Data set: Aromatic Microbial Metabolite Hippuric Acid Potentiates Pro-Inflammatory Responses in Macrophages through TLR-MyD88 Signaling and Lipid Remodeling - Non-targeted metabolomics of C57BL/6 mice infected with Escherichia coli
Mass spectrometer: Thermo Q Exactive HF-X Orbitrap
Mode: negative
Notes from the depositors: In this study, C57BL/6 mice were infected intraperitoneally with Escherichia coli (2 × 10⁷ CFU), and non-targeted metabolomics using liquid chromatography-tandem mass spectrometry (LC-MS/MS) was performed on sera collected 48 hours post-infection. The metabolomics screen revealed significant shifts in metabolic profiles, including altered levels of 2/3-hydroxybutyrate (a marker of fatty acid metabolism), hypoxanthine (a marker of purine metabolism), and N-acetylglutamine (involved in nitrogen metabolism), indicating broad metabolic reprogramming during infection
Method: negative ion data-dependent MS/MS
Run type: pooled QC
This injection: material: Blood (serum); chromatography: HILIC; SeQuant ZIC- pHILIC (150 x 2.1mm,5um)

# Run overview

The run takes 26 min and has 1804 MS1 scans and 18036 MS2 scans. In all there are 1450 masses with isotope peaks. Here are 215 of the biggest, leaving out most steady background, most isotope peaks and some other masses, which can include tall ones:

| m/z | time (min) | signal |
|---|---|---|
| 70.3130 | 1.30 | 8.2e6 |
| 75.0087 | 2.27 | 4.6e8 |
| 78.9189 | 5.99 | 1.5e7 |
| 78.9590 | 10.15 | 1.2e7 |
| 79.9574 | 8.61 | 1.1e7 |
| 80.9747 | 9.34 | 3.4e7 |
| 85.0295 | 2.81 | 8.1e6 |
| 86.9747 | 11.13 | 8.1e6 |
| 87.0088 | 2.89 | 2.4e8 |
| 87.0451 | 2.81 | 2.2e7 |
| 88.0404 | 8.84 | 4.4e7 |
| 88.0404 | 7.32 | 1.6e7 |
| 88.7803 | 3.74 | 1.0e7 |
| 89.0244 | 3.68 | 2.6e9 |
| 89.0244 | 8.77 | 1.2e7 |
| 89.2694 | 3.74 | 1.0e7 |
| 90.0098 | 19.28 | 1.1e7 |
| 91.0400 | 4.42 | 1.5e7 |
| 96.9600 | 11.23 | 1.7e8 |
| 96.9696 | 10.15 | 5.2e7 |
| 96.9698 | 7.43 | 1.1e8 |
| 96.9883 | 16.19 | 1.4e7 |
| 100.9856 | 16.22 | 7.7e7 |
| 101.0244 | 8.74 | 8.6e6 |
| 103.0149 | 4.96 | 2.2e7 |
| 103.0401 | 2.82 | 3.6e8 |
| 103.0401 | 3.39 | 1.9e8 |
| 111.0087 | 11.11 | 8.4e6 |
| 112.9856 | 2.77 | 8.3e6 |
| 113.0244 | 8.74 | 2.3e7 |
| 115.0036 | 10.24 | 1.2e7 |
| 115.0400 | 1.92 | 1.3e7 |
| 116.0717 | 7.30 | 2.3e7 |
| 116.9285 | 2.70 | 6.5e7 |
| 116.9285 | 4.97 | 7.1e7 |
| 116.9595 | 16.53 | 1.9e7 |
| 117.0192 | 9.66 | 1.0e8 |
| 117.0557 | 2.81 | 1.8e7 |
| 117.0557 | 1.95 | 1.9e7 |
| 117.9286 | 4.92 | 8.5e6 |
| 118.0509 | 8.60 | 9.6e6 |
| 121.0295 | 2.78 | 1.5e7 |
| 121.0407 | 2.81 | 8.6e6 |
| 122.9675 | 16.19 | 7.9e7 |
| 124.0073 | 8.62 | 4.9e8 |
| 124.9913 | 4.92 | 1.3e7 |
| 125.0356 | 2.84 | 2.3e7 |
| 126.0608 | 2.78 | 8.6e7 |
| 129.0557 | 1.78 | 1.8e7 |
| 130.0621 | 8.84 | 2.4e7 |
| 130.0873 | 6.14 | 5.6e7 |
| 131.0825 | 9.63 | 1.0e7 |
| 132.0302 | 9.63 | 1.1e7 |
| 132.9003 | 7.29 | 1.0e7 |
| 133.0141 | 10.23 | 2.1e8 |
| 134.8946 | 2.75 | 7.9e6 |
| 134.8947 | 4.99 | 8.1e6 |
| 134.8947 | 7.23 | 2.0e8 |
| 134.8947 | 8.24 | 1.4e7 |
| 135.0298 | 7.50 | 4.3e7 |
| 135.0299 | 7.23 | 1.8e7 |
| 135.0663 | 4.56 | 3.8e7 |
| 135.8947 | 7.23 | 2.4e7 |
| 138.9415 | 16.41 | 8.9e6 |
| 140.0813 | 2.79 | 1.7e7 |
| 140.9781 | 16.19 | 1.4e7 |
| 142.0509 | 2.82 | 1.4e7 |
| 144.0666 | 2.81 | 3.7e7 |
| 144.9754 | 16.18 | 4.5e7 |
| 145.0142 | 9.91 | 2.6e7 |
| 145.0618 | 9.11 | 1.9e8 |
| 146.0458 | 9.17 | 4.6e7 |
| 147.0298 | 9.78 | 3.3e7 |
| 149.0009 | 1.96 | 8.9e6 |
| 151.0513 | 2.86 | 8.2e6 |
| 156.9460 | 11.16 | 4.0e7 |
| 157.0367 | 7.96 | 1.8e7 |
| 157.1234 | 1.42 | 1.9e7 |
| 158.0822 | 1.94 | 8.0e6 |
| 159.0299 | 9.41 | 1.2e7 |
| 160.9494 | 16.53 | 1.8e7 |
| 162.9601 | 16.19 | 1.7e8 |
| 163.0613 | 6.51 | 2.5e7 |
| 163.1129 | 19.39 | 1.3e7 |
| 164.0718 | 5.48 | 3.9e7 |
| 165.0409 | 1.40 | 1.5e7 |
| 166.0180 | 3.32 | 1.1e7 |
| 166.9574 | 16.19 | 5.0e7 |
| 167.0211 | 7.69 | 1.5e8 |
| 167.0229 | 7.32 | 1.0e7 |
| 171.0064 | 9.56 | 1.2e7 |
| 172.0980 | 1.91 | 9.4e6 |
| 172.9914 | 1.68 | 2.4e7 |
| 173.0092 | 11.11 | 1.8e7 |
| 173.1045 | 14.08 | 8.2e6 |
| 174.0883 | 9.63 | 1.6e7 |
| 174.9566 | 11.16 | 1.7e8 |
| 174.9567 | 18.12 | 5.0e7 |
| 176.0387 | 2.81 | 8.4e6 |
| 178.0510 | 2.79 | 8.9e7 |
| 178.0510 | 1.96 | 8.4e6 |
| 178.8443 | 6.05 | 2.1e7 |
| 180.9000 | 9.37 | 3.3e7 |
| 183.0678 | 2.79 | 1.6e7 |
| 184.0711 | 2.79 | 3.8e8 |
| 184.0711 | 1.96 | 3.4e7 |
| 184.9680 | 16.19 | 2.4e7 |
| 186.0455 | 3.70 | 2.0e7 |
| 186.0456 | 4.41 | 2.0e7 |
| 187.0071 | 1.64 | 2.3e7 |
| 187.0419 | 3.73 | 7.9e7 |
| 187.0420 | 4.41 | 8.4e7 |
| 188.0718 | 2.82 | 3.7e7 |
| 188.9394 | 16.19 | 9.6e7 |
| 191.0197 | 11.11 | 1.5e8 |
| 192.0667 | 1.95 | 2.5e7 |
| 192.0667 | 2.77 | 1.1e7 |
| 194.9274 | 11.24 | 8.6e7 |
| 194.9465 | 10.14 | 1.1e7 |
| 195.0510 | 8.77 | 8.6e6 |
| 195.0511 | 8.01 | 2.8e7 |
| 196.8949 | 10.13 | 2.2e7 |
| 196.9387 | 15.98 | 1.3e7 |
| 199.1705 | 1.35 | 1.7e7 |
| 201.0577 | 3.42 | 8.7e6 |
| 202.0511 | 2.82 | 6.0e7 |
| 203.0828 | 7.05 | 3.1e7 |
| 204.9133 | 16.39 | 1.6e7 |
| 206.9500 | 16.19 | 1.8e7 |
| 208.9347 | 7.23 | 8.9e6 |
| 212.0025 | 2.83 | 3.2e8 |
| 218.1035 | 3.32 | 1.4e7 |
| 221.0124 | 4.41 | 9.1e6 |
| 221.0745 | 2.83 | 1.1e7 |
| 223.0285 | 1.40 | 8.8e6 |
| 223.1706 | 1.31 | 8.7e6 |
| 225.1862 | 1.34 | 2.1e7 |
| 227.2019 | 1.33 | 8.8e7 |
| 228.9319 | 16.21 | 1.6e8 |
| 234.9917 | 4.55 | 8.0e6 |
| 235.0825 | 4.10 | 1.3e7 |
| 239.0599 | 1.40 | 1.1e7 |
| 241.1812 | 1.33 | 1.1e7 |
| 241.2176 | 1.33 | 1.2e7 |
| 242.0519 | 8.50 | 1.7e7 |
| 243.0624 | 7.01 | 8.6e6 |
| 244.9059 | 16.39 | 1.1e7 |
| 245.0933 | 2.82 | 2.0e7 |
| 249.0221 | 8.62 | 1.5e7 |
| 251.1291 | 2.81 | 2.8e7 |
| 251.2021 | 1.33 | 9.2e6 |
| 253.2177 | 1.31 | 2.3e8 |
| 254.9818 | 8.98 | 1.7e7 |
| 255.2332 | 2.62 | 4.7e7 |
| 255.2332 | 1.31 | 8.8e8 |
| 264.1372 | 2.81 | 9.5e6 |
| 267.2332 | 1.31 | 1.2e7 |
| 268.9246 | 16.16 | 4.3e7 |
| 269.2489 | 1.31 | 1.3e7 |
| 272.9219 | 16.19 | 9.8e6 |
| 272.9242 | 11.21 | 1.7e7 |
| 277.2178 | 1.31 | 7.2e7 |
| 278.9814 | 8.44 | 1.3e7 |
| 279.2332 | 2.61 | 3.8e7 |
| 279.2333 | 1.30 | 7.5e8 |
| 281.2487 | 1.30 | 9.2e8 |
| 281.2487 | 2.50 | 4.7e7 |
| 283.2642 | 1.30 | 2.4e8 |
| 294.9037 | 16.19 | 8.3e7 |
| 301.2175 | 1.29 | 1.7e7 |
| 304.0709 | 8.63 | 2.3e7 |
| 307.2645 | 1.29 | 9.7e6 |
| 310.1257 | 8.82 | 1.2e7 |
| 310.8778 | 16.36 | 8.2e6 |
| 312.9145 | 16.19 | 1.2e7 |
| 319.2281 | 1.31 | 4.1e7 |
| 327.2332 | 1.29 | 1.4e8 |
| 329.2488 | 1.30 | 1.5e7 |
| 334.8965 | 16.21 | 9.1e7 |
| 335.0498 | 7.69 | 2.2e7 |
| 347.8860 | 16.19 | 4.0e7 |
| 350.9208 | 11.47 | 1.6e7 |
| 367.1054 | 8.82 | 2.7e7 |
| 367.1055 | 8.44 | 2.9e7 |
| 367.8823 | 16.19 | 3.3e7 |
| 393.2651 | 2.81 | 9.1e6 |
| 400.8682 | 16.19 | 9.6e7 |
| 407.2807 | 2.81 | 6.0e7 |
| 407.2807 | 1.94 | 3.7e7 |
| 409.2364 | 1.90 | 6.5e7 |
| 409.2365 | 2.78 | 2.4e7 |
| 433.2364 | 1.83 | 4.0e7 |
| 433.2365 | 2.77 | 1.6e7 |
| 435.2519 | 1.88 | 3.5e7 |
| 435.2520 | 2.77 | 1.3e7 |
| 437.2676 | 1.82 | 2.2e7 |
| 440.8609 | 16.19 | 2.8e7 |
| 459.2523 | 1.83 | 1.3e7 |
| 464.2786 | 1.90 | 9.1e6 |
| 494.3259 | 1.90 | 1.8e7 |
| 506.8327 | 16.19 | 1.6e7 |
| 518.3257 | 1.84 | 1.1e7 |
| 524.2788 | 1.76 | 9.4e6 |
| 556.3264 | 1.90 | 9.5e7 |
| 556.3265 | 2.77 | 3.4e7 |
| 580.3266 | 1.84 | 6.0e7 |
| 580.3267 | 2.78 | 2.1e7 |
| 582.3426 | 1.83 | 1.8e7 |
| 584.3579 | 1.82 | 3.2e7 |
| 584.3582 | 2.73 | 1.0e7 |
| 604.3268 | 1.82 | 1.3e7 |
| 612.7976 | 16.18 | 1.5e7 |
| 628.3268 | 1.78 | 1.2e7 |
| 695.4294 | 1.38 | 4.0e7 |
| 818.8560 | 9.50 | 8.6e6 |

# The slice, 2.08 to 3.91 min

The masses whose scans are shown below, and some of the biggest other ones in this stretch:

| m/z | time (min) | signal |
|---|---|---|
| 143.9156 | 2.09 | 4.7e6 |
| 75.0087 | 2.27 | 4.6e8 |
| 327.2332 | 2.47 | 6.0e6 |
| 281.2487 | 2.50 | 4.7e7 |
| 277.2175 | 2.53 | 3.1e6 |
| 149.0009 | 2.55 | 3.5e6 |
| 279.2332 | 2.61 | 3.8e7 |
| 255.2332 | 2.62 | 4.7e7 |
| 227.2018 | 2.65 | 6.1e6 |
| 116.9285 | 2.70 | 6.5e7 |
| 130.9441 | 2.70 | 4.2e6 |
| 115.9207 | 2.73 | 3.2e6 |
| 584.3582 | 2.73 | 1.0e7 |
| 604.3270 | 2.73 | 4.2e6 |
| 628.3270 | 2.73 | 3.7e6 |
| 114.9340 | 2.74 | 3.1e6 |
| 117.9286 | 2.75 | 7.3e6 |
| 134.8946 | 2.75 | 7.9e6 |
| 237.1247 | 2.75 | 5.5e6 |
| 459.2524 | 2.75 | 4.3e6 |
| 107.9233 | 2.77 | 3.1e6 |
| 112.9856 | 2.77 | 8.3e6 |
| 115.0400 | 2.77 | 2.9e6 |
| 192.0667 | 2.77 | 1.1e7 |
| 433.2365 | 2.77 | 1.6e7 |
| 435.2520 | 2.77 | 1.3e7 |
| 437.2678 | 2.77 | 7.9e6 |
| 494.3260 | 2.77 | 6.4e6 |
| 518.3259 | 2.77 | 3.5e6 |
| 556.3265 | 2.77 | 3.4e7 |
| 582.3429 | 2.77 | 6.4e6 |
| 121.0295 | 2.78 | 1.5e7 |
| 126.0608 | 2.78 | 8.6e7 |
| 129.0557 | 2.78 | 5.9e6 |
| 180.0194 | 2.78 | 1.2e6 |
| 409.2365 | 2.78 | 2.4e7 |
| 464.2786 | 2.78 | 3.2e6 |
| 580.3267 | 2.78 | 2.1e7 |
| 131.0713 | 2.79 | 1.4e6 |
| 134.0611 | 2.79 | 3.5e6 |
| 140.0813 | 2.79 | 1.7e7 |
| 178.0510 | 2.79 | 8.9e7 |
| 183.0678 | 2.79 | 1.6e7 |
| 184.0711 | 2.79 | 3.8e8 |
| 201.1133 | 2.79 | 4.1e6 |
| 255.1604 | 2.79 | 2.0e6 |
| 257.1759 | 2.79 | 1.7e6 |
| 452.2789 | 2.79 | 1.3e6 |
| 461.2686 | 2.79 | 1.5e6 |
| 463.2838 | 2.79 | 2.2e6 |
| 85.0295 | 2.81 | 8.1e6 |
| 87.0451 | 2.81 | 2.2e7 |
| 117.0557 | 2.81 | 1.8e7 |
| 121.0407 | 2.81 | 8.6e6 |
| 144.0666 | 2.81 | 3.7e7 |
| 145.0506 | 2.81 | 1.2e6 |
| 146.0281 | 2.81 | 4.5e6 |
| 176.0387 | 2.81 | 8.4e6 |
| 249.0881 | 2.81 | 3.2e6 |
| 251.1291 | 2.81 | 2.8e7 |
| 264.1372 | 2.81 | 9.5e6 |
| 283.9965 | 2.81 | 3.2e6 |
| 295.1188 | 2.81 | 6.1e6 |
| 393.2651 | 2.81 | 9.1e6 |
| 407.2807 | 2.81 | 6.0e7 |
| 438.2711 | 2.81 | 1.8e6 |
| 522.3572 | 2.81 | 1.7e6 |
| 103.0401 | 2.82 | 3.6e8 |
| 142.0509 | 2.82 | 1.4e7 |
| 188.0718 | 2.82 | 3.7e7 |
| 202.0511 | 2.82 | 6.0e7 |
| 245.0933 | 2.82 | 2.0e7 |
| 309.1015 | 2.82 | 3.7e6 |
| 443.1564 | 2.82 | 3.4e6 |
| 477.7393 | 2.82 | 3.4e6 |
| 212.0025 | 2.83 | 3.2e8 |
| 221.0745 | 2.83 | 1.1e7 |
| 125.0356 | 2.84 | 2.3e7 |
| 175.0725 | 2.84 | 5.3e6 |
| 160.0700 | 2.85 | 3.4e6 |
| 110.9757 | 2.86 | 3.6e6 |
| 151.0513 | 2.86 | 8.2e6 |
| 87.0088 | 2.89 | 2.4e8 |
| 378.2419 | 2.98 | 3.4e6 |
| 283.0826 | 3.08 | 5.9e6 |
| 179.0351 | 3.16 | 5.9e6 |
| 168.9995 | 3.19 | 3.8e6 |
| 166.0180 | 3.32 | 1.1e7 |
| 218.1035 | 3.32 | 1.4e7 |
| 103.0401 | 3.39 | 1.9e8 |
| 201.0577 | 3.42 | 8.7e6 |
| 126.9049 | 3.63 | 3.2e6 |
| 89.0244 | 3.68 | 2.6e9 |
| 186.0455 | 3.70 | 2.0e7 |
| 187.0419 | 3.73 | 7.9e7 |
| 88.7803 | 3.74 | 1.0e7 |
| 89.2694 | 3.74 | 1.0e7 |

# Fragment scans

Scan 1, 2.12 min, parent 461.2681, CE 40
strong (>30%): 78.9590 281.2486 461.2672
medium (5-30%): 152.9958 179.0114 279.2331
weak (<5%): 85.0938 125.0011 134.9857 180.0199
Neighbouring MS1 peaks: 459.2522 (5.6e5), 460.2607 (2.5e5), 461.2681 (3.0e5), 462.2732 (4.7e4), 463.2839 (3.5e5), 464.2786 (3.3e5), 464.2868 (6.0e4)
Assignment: Tentatively the lipid LPA 20:2 (C23H43O7P, [M-H]-).
Annotated peaks:
461.2672 = precursor
281.2486 = C18H33O2-
279.2331 = C18H31O2-
179.0114 = C5H8O5P-
152.9958 = C3H6O5P-
125.0011 = C2H6O4P-
78.9590 = O3P-

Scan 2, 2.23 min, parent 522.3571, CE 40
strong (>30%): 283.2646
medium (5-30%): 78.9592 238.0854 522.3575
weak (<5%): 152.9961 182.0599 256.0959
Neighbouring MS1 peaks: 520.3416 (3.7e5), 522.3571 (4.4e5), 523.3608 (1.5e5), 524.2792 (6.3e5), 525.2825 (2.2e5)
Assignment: Ion formula C26H53NO7P-; adduct and structure open.
Annotated peaks:
522.3575 = precursor
283.2646 = C18H35O2-
238.0854 = C8H17NO5P-
78.9592 = O3P-

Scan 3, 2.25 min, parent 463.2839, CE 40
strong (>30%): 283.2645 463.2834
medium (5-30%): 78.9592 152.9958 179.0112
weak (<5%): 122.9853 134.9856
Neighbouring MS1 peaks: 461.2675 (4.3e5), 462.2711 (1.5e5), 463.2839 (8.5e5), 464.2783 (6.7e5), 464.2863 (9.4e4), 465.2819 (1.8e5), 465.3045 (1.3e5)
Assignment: Ion C23H44O7P-, likely [M-H]- of C23H45O7P; structure open.
Annotated peaks:
463.2834 = precursor
283.2645 = C18H35O2-
179.0112 = C5H8O5P-
152.9958 = C3H6O5P-
78.9592 = O3P-

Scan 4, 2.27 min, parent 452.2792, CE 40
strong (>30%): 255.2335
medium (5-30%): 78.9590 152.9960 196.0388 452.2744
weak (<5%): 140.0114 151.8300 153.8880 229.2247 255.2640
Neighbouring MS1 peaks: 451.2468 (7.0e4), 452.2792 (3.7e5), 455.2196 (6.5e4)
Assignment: [M-H]- of LPE 16:0, C21H44NO7P (rule-based lipid annotation). Branching and the place of the chain on the backbone are not determined.
Annotated peaks:
452.2744 = precursor
255.2335 = C16H31O2-
196.0388 = C5H11NO5P-
152.9960 = C3H6O5P-
140.0114 = C2H7NO4P-
78.9590 = O3P-

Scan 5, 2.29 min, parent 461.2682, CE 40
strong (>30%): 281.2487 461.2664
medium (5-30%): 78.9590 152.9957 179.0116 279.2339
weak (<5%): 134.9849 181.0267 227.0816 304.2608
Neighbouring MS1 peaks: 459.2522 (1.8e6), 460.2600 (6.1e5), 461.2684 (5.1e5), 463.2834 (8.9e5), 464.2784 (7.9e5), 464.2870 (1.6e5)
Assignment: Tentatively the lipid LPA 20:2 (C23H43O7P, [M-H]-).
Annotated peaks:
461.2664 = precursor
281.2487 = C18H33O2-
279.2339 = C18H31O2-
179.0116 = C5H8O5P-
152.9957 = C3H6O5P-
134.9849 = C3H4O4P-
78.9590 = O3P-

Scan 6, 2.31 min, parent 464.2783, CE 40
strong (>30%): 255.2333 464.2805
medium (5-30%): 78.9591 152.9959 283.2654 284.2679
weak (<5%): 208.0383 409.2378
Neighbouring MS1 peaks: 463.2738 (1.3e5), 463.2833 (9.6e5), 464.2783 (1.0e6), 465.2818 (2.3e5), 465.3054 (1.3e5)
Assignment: Ion C22H43NO7P-, likely [M-H]- of C22H44NO7P; structure open. Likely class: Glycerophospholipids.
Annotated peaks:
464.2805 = precursor
255.2333 = C16H31O2-
208.0383 = C6H11NO5P-
152.9959 = C3H6O5P-
78.9591 = O3P-

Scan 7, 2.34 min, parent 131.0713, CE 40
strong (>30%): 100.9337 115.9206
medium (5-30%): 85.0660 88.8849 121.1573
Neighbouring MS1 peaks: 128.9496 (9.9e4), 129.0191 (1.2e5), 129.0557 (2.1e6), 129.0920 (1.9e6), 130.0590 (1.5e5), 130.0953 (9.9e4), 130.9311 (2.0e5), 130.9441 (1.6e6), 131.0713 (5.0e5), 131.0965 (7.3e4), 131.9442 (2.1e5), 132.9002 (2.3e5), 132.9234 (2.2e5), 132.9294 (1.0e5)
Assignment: Formula: undetermined. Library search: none. The spectrum may be mixed.

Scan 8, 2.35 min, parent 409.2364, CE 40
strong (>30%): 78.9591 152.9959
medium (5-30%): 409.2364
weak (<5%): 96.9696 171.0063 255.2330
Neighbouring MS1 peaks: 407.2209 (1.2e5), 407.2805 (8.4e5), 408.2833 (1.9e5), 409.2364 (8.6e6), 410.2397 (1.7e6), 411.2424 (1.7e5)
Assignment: Ion formula C19H38O7P-; adduct and structure open. Likely class: Glycerophospholipids.
Annotated peaks:
409.2364 = precursor
152.9959 = C3H6O5P-
78.9591 = O3P-

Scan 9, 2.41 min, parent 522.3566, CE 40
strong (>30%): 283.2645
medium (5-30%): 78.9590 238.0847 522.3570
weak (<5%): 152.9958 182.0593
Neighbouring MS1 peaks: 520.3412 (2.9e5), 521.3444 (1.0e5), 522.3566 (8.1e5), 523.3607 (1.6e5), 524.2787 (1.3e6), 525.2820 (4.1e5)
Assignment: Ion formula C26H53NO7P-; adduct and structure open. Likely class: Glycerophospholipids.
Annotated peaks:
522.3570 = precursor
283.2645 = C18H35O2-
238.0847 = C8H17NO5P-
152.9958 = C3H6O5P-
78.9590 = O3P-

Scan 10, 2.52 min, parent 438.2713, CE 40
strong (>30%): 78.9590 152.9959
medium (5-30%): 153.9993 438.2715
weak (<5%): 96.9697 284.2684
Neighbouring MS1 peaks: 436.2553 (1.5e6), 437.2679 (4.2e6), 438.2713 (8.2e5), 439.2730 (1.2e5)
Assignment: Tentatively the lipid LPA 18:0 (C21H43O7P, [M-H]-). What was isolated is the M+1 isotope of that ion.

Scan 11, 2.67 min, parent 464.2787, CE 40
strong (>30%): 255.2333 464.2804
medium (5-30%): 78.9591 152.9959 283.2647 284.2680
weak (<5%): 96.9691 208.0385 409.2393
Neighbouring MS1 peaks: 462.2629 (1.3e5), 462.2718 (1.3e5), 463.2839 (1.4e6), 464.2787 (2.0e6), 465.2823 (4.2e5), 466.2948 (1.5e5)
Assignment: Ion C22H43NO7P-, likely [M-H]- of C22H44NO7P; structure open.
Annotated peaks:
464.2804 = precursor
283.2647 = C18H35O2-
255.2333 = C16H31O2-
152.9959 = C3H6O5P-
78.9591 = O3P-

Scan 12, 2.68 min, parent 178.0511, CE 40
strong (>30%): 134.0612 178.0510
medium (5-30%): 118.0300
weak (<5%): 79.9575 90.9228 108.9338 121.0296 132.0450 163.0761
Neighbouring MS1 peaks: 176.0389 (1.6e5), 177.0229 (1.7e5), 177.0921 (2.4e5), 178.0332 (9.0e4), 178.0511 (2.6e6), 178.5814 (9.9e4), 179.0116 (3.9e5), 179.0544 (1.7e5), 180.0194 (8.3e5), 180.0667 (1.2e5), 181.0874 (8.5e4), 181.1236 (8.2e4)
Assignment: Ion formula C9H8NO3-; adduct and structure open.
Annotated peaks:
178.0510 = precursor
134.0612 = C8H8NO- (CO2 lost)
132.0450 = C8H6NO- (CH2O2 lost)
118.0300 = C7H4NO- (C2H4O2 lost)

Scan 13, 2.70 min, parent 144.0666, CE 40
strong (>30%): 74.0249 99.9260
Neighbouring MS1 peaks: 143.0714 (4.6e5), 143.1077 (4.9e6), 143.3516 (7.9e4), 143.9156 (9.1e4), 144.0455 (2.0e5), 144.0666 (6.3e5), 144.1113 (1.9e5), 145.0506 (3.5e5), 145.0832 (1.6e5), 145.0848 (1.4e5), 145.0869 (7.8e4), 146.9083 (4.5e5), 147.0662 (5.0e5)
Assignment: Ion C6H10NO3-, likely [M-H]- of C6H11NO3; structure open. A better scan would help confirm this.
Chance of each structure for C6H11NO3 [M-H]-:
26% N-butyrylglycine, CCCC(=O)NCC(=O)O
9% N-Isobutyrylglycine, CC(C)C(=O)NCC(=O)O
65% other
Annotated peaks:
74.0249 = C2H4NO2- (C4H6O lost)

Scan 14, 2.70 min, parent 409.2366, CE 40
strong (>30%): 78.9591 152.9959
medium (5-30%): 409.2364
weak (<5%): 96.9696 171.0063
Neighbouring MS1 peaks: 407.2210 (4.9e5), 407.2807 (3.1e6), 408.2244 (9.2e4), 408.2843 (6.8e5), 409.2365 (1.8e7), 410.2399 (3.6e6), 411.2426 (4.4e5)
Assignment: Ion formula C19H38O7P-; adduct and structure open.
Annotated peaks:
409.2364 = precursor
152.9959 = C3H6O5P-
96.9696 = H2O4P-
78.9591 = O3P-

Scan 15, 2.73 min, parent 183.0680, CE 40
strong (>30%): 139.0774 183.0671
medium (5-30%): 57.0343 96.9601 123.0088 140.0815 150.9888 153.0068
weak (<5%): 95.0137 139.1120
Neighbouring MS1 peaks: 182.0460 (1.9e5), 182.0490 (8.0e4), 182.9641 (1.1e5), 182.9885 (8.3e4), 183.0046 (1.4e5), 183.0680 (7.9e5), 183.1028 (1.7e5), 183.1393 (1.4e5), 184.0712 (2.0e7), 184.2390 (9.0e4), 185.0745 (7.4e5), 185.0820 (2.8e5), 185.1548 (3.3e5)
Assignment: Losses from the precursor: CO2 to 139.0774. Formula: undetermined. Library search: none.

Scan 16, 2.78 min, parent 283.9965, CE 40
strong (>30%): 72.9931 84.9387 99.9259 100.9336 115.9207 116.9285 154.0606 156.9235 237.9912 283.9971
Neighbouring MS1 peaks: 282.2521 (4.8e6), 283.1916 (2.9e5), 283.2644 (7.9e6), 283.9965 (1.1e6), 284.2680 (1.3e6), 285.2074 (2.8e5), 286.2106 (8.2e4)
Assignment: Losses from the precursor: CH2O2 to 237.9912. Formula: undetermined. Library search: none. The spectrum may be mixed.

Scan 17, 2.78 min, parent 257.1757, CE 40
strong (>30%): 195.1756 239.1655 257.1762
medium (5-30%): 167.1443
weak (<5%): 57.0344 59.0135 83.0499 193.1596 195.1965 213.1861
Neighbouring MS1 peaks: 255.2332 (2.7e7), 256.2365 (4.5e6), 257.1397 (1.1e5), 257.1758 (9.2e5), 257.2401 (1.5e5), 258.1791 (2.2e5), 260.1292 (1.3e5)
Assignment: Ion formula C14H25O4-; adduct and structure open.
Annotated peaks:
257.1762 = precursor
239.1655 = C14H23O3- (H2O lost)
213.1861 = C13H25O2- (CO2 lost)
195.1756 = C13H23O- (CH2O3 lost)
167.1443 = C11H19O- (C3H6O3 lost)
57.0344 = C3H5O-

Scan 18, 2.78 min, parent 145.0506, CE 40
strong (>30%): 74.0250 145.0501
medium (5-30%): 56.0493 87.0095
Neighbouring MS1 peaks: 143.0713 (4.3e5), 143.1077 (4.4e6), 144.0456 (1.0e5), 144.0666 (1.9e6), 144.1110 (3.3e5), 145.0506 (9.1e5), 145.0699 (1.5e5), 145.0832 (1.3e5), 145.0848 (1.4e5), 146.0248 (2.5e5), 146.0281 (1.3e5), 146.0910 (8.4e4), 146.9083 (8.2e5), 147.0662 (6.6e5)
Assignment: Ion formula C6H9O4-; adduct and structure open.

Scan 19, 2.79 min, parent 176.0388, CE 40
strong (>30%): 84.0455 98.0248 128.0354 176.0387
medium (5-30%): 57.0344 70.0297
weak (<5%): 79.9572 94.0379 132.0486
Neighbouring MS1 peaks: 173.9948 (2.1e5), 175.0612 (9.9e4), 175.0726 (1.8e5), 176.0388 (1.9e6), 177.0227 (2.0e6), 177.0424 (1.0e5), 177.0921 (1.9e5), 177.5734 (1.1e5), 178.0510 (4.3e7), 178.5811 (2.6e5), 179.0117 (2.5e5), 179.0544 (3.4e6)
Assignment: N-formyl-l-methionine, C6H11NO3S, [M-H]-, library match (level 2). SMILES CSCCC(N=CO)C(=O)O.
Annotated peaks:
176.0387 = precursor
132.0486 = C5H10NOS- (CO2 lost)
128.0354 = C5H6NO3- (CH4S lost)
98.0248 = C4H4NO2- (C2H6OS lost)
84.0455 = C4H6NO- (C2H4O2S lost)
70.0297 = C3H4NO-
57.0344 = C3H5O-

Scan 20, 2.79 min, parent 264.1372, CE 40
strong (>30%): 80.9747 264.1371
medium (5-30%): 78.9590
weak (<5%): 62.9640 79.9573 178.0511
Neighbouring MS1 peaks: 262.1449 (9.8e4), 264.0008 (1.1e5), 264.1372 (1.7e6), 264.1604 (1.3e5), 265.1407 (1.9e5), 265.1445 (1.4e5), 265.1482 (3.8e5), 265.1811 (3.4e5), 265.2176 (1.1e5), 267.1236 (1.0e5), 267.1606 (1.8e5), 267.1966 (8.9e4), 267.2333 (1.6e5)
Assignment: Ion C11H23NO4P-, likely [M-H]- of C11H24NO4P; structure open.
Chance of each structure for C11H24NO4P [M-H]-:
14% CCCCCCCCCCNC(=O)P(=O)(O)O (in silico)
86% other
Annotated peaks:
264.1371 = precursor
80.9747 = H2O3P-
78.9590 = O3P-

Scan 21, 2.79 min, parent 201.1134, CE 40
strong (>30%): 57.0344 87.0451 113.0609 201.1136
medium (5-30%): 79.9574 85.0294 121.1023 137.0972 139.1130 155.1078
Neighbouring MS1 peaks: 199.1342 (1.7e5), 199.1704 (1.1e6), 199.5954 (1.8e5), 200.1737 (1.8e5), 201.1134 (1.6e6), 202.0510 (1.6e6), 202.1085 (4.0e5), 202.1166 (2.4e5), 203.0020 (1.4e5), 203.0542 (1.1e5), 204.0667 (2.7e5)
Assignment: Ion formula C10H17O4-; adduct and structure open.
Annotated peaks:
201.1136 = precursor
155.1078 = C9H15O2- (CH2O2 lost)
139.1130 = C9H15O- (CH2O3 lost)
137.0972 = C9H13O- (CH2O2 + H2O lost)
121.1023 = C9H13- (CH4O4 lost)
113.0609 = C6H9O2- (C4H8O2 lost)
87.0451 = C4H7O2-
85.0294 = C4H5O2-
57.0344 = C3H5O-

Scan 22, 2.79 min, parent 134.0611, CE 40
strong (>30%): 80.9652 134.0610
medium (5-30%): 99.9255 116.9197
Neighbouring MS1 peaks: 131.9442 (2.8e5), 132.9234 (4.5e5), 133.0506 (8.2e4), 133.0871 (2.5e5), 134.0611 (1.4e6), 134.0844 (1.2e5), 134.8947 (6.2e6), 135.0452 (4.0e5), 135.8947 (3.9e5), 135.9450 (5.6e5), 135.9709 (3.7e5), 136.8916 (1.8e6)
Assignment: Appears at about the same time as scan 12, which has this ion among its fragments, so it may be a piece broken off in the ion source. From this scan alone: Best ion formula, uncertain: C8H8NO-.

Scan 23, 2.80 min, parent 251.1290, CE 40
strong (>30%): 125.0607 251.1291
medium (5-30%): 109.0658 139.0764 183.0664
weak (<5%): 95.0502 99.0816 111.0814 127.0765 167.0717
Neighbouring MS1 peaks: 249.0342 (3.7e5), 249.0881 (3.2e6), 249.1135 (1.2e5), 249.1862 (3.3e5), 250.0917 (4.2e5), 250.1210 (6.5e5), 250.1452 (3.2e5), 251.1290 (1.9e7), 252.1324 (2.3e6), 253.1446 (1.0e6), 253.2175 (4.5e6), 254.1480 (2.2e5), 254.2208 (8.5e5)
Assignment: Ion formula C14H19O4-; adduct and structure open.
Annotated peaks:
251.1291 = precursor
183.0664 = C9H11O4- (C5H8 lost)
167.0717 = C9H11O3- (C5H8O lost)
139.0764 = C8H11O2-
127.0765 = C7H11O2-
125.0607 = C7H9O2-
111.0814 = C7H11O-
109.0658 = C7H9O-
99.0816 = C6H11O-
95.0502 = C6H7O-

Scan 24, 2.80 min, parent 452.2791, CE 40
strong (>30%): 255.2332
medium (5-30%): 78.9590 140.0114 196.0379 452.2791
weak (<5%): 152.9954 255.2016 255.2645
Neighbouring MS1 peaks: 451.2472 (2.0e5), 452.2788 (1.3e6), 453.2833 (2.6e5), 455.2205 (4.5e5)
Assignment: [M-H]- of LPE 16:0, C21H44NO7P (rule-based lipid annotation). Branching and the place of the chain on the backbone are not determined.
Annotated peaks:
452.2791 = precursor
255.2332 = C16H31O2-
196.0379 = C5H11NO5P-
140.0114 = C2H7NO4P-
78.9590 = O3P-

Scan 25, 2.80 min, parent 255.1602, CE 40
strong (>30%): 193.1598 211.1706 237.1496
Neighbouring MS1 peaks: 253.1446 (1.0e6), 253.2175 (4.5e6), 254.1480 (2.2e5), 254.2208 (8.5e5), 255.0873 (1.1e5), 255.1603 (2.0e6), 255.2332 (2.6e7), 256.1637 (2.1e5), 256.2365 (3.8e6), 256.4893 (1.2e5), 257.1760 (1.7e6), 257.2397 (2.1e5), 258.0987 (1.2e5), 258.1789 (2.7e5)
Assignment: Ion C14H23O4-, likely [M-H]- of C14H24O4; structure open. The spectrum may be mixed.
Annotated peaks:
237.1496 = C14H21O3- (H2O lost)
211.1706 = C13H23O2- (CO2 lost)
193.1598 = C13H21O- (CH2O3 lost)

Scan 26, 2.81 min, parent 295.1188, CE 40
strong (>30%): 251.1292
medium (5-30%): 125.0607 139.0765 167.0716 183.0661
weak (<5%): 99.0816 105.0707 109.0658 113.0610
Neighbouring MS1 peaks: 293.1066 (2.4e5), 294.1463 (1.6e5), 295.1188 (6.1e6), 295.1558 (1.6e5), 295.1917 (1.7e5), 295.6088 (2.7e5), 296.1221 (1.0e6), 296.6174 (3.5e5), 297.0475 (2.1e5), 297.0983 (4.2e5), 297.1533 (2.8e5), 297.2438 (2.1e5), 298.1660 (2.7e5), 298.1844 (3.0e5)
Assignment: Ion C15H19O6-, likely [M-H]- of C15H20O6; structure open.
Chance of each structure for C15H20O6 [M-H]-:
8% 4,6-dihydroxy-3,5-di(pentanoyl)pyran-2-one, CCCCC(=O)c1c(O)oc(=O)c(C(=O)CCCC)c1O
7% 4,6-dihydroxy-3,5-bis(3-methylbutanoyl)pyran-2-one, CC(C)CC(=O)c1c(O)oc(=O)c(C(=O)CC(C)C)c1O
85% other
Annotated peaks:
251.1292 = C14H19O4- (CO2 lost)
183.0661 = C9H11O4-
167.0716 = C9H11O3-
139.0765 = C8H11O2-
125.0607 = C7H9O2-

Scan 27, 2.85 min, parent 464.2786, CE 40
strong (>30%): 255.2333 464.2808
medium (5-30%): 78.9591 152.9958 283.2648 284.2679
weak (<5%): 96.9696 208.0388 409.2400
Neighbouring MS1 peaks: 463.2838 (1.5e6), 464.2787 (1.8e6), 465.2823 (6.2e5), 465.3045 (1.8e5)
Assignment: Ion C22H43NO7P-, likely [M-H]- of C22H44NO7P; structure open.
Annotated peaks:
464.2808 = precursor
283.2648 = C18H35O2-
255.2333 = C16H31O2-
208.0388 = C6H11NO5P-
152.9958 = C3H6O5P-
78.9591 = O3P-

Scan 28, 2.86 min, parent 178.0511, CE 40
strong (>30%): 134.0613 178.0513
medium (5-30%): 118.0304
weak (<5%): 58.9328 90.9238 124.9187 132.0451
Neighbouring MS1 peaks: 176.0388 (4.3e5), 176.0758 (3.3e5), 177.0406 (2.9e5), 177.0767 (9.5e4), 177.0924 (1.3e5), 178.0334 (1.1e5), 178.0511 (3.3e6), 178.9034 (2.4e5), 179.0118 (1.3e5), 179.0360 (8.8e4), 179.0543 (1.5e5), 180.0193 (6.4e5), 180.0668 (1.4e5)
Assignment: Ion formula C9H8NO3-; adduct and structure open.
Annotated peaks:
178.0513 = precursor
134.0613 = C8H8NO- (CO2 lost)
118.0304 = C7H4NO- (C2H4O2 lost)

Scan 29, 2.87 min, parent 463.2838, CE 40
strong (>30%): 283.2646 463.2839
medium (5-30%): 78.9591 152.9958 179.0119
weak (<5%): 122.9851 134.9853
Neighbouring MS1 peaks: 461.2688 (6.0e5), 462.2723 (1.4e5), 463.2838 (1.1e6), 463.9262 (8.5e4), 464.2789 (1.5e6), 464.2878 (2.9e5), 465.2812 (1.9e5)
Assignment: Ion C23H44O7P-, likely [M-H]- of C23H45O7P; structure open.
Annotated peaks:
463.2839 = precursor
283.2646 = C18H35O2-
179.0119 = C5H8O5P-
152.9958 = C3H6O5P-
78.9591 = O3P-

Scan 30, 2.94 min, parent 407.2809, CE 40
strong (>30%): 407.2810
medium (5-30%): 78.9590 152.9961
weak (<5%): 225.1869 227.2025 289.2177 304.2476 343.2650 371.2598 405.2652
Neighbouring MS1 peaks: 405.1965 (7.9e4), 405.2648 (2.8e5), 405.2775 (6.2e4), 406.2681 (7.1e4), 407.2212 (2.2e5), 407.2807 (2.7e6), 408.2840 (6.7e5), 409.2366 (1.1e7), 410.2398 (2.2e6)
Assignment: Best ion formula, uncertain: C24H39O5-.

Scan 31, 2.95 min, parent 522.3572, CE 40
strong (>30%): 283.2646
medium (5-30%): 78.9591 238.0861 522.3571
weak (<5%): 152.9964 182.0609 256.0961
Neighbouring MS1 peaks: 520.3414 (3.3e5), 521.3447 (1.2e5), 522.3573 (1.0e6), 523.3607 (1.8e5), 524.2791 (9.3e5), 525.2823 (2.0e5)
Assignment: Tentatively the lipid LPC 18:0 (C26H54NO7P, [M-H]-).
Annotated peaks:
522.3571 = precursor
283.2646 = C18H35O2-
78.9591 = O3P-

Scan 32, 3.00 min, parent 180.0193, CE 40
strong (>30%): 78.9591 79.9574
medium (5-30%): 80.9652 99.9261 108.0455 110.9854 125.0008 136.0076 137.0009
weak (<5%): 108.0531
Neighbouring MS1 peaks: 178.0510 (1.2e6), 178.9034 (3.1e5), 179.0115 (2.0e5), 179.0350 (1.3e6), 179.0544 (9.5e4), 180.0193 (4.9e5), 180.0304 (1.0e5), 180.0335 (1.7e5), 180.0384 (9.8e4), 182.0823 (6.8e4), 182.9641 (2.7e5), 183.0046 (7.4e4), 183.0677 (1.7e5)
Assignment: Reads as inorganic or metal-containing ion.

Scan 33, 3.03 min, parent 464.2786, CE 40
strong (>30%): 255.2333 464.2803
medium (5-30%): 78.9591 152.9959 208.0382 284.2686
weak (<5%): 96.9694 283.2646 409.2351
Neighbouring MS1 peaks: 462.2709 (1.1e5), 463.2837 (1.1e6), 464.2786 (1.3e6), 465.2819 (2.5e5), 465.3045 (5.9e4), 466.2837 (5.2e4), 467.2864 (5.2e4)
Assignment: Ion C22H43NO7P-, likely [M-H]- of C22H44NO7P; structure open. Likely class: Glycerophospholipids.
Annotated peaks:
464.2803 = precursor
283.2646 = C18H35O2-
255.2333 = C16H31O2-
208.0382 = C6H11NO5P-
152.9959 = C3H6O5P-
78.9591 = O3P-

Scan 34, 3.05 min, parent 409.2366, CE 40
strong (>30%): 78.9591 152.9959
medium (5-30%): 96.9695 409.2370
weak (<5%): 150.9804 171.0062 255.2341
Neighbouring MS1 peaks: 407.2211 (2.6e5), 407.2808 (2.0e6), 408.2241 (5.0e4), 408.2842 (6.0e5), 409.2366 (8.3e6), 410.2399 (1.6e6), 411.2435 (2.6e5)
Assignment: Likely the lipid LPA 16:0 (C19H39O7P, [M-H]-).
Annotated peaks:
409.2370 = precursor
152.9959 = C3H6O5P-
96.9695 = H2O4P-
78.9591 = O3P-

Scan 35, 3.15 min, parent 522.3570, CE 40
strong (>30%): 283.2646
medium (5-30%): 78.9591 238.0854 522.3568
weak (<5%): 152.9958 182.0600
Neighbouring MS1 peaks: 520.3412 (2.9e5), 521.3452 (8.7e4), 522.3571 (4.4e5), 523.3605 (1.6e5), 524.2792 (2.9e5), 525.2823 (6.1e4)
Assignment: Ion formula C26H53NO7P-; adduct and structure open.
Annotated peaks:
522.3568 = precursor
283.2646 = C18H35O2-
238.0854 = C8H17NO5P-
78.9591 = O3P-

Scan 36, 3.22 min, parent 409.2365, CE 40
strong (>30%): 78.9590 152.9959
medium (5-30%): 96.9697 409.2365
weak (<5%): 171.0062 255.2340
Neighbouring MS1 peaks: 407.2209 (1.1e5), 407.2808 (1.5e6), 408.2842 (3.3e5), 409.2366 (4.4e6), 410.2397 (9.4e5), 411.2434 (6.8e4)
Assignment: Ion formula C19H38O7P-; adduct and structure open.
Annotated peaks:
409.2365 = precursor
152.9959 = C3H6O5P-
96.9697 = H2O4P-
78.9590 = O3P-

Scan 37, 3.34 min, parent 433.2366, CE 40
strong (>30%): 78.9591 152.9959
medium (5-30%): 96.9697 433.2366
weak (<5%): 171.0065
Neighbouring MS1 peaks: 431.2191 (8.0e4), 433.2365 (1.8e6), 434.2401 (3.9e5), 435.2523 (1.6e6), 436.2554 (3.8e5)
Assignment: Ion C21H38O7P-, likely [M-H]- of C21H39O7P; structure open. Likely class: Glycerophospholipids.
Annotated peaks:
433.2366 = precursor
152.9959 = C3H6O5P-
96.9697 = H2O4P-
78.9591 = O3P-

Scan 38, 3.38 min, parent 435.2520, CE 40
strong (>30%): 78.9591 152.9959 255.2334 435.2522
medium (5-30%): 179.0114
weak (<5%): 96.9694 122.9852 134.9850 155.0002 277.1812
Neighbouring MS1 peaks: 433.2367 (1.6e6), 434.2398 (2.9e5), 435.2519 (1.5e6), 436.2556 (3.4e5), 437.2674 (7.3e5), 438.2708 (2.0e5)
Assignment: Ion C21H40O7P-, likely [M-H]- of C21H41O7P; structure open.
Annotated peaks:
435.2522 = precursor
255.2334 = C16H31O2-
179.0114 = C5H8O5P-
152.9959 = C3H6O5P-
96.9694 = H2O4P-
78.9591 = O3P-

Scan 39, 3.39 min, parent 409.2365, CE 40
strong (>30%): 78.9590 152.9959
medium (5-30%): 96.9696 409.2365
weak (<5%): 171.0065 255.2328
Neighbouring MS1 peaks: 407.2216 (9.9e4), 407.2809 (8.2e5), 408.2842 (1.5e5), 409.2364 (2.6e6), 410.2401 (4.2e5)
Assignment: Ion formula C19H38O7P-; adduct and structure open.
Annotated peaks:
409.2365 = precursor
152.9959 = C3H6O5P-
96.9696 = H2O4P-
78.9590 = O3P-

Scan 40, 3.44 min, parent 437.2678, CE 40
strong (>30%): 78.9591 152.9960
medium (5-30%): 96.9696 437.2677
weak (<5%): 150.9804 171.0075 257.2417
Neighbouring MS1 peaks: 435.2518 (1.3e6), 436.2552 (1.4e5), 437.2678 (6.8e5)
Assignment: Lipid LPA 18:0 (C21H43O7P, [M-H]-), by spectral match. The spectrum gives chain length, not branching or attachment site.
Annotated peaks:
437.2677 = precursor
152.9960 = C3H6O5P-
150.9804 = C3H4O5P-
96.9696 = H2O4P-
78.9591 = O3P-

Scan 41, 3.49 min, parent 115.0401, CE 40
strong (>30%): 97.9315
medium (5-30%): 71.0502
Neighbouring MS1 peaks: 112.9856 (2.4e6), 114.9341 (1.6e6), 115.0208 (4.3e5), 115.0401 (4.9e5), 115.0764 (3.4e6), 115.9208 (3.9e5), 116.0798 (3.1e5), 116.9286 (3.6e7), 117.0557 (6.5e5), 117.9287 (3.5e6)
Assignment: Ion C5H7O3-, likely [M-H]- of C5H8O3; structure open. The spectrum may be mixed.

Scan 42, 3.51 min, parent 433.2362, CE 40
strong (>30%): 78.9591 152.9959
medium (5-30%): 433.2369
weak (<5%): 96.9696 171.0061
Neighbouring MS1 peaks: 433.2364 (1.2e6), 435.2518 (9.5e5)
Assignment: Ion C21H38O7P-, likely [M-H]- of C21H39O7P; structure open.
Annotated peaks:
433.2369 = precursor
152.9959 = C3H6O5P-
96.9696 = H2O4P-
78.9591 = O3P-

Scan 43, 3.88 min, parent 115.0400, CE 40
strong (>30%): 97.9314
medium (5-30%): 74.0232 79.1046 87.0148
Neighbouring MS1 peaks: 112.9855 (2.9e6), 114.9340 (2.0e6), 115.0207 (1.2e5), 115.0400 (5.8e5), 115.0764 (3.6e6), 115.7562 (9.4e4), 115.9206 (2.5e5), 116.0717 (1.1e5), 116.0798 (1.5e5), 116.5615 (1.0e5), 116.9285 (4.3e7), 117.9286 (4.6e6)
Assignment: Best ion formula, uncertain: C5H7O3-. The spectrum may be mixed.

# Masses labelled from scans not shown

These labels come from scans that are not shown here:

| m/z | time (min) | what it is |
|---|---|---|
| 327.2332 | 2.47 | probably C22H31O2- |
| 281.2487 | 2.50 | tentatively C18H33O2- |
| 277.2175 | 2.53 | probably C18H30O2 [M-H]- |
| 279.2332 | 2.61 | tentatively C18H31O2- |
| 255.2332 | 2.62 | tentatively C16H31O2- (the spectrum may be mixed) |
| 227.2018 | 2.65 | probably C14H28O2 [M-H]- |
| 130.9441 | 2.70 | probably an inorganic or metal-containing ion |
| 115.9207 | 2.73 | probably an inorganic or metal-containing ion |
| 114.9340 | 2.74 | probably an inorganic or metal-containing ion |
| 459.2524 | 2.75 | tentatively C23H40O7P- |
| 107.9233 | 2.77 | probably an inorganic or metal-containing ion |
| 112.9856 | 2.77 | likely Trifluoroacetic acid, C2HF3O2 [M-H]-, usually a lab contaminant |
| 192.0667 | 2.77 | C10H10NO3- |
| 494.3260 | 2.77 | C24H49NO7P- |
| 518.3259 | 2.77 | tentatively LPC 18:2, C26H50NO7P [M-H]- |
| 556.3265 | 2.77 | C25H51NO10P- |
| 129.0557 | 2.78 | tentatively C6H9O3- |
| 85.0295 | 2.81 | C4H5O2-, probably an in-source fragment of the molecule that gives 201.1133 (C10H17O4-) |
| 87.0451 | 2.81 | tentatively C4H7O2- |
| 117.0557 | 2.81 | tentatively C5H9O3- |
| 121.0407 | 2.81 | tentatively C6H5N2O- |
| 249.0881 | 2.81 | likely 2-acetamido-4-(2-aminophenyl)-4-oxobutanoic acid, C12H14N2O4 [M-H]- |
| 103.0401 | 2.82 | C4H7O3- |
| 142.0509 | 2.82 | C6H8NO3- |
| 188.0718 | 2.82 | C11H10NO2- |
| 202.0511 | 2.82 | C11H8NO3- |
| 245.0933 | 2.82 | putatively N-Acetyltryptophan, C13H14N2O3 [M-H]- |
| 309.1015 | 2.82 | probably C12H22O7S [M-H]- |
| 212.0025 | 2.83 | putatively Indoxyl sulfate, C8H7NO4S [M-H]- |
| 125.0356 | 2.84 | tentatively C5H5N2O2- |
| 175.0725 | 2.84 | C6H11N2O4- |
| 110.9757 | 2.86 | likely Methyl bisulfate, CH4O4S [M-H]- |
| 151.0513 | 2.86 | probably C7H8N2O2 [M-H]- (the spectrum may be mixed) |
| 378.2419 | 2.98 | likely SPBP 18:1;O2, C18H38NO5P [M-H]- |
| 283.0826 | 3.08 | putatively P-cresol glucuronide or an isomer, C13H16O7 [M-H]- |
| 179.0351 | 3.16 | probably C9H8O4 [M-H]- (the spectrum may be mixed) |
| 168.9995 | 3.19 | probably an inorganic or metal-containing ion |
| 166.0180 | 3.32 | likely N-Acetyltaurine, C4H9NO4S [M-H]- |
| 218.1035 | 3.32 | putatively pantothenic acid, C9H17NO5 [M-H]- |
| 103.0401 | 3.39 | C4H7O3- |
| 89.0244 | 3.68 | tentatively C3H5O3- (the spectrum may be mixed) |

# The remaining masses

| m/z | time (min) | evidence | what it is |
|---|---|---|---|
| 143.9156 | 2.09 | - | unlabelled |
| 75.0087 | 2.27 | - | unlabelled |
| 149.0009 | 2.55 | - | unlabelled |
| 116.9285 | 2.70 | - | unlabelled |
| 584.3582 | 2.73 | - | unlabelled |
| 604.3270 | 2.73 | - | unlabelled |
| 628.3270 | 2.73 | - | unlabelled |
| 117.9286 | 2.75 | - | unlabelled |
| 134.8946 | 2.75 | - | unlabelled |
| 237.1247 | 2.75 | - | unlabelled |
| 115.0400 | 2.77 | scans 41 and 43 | probably C5H8O3 [M-H]- (the spectrum may be mixed) |
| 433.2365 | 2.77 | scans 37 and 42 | probably C21H39O7P [M-H]- |
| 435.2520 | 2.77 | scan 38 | probably C21H41O7P [M-H]- |
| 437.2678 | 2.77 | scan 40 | putatively LPA 18:0, C21H43O7P [M-H]- |
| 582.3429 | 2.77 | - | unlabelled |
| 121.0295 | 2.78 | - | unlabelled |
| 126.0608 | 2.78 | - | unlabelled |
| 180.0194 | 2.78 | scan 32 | probably an inorganic or metal-containing ion |
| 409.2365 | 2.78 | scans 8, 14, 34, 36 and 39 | likely LPA 16:0, C19H39O7P [M-H]- |
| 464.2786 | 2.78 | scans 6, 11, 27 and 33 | probably C22H44NO7P [M-H]- |
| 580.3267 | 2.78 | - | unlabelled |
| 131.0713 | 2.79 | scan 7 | unlabelled |
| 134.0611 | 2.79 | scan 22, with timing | C8H8NO-, probably an in-source fragment of the molecule that gives 178.0510 (C9H8NO3-) |
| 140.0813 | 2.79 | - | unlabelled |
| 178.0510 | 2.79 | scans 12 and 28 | C9H8NO3- |
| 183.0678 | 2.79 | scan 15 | unlabelled |
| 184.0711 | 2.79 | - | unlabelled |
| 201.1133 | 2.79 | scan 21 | C10H17O4- |
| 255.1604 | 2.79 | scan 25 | probably C14H24O4 [M-H]- (the spectrum may be mixed) |
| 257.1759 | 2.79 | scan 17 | C14H25O4- |
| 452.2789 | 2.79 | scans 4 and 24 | LPE 16:0, C21H44NO7P [M-H]- |
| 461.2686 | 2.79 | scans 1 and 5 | tentatively LPA 20:2, C23H43O7P [M-H]- |
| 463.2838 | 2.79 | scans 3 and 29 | probably C23H45O7P [M-H]- |
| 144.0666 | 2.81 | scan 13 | probably C6H11NO3 [M-H]- |
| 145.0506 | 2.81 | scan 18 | probably C6H9O4- |
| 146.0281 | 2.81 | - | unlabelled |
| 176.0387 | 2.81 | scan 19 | putatively N-formyl-l-methionine, C6H11NO3S [M-H]- |
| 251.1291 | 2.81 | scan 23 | C14H19O4- |
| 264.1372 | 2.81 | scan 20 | probably C11H24NO4P [M-H]- |
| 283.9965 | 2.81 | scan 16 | unlabelled |
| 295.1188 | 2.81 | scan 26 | probably C15H20O6 [M-H]- |
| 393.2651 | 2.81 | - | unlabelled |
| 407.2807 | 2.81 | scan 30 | tentatively C24H39O5- |
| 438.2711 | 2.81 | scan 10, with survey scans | probably an isotope peak of 437.2678 |
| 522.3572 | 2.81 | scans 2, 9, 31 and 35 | tentatively LPC 18:0, C26H54NO7P [M-H]- |
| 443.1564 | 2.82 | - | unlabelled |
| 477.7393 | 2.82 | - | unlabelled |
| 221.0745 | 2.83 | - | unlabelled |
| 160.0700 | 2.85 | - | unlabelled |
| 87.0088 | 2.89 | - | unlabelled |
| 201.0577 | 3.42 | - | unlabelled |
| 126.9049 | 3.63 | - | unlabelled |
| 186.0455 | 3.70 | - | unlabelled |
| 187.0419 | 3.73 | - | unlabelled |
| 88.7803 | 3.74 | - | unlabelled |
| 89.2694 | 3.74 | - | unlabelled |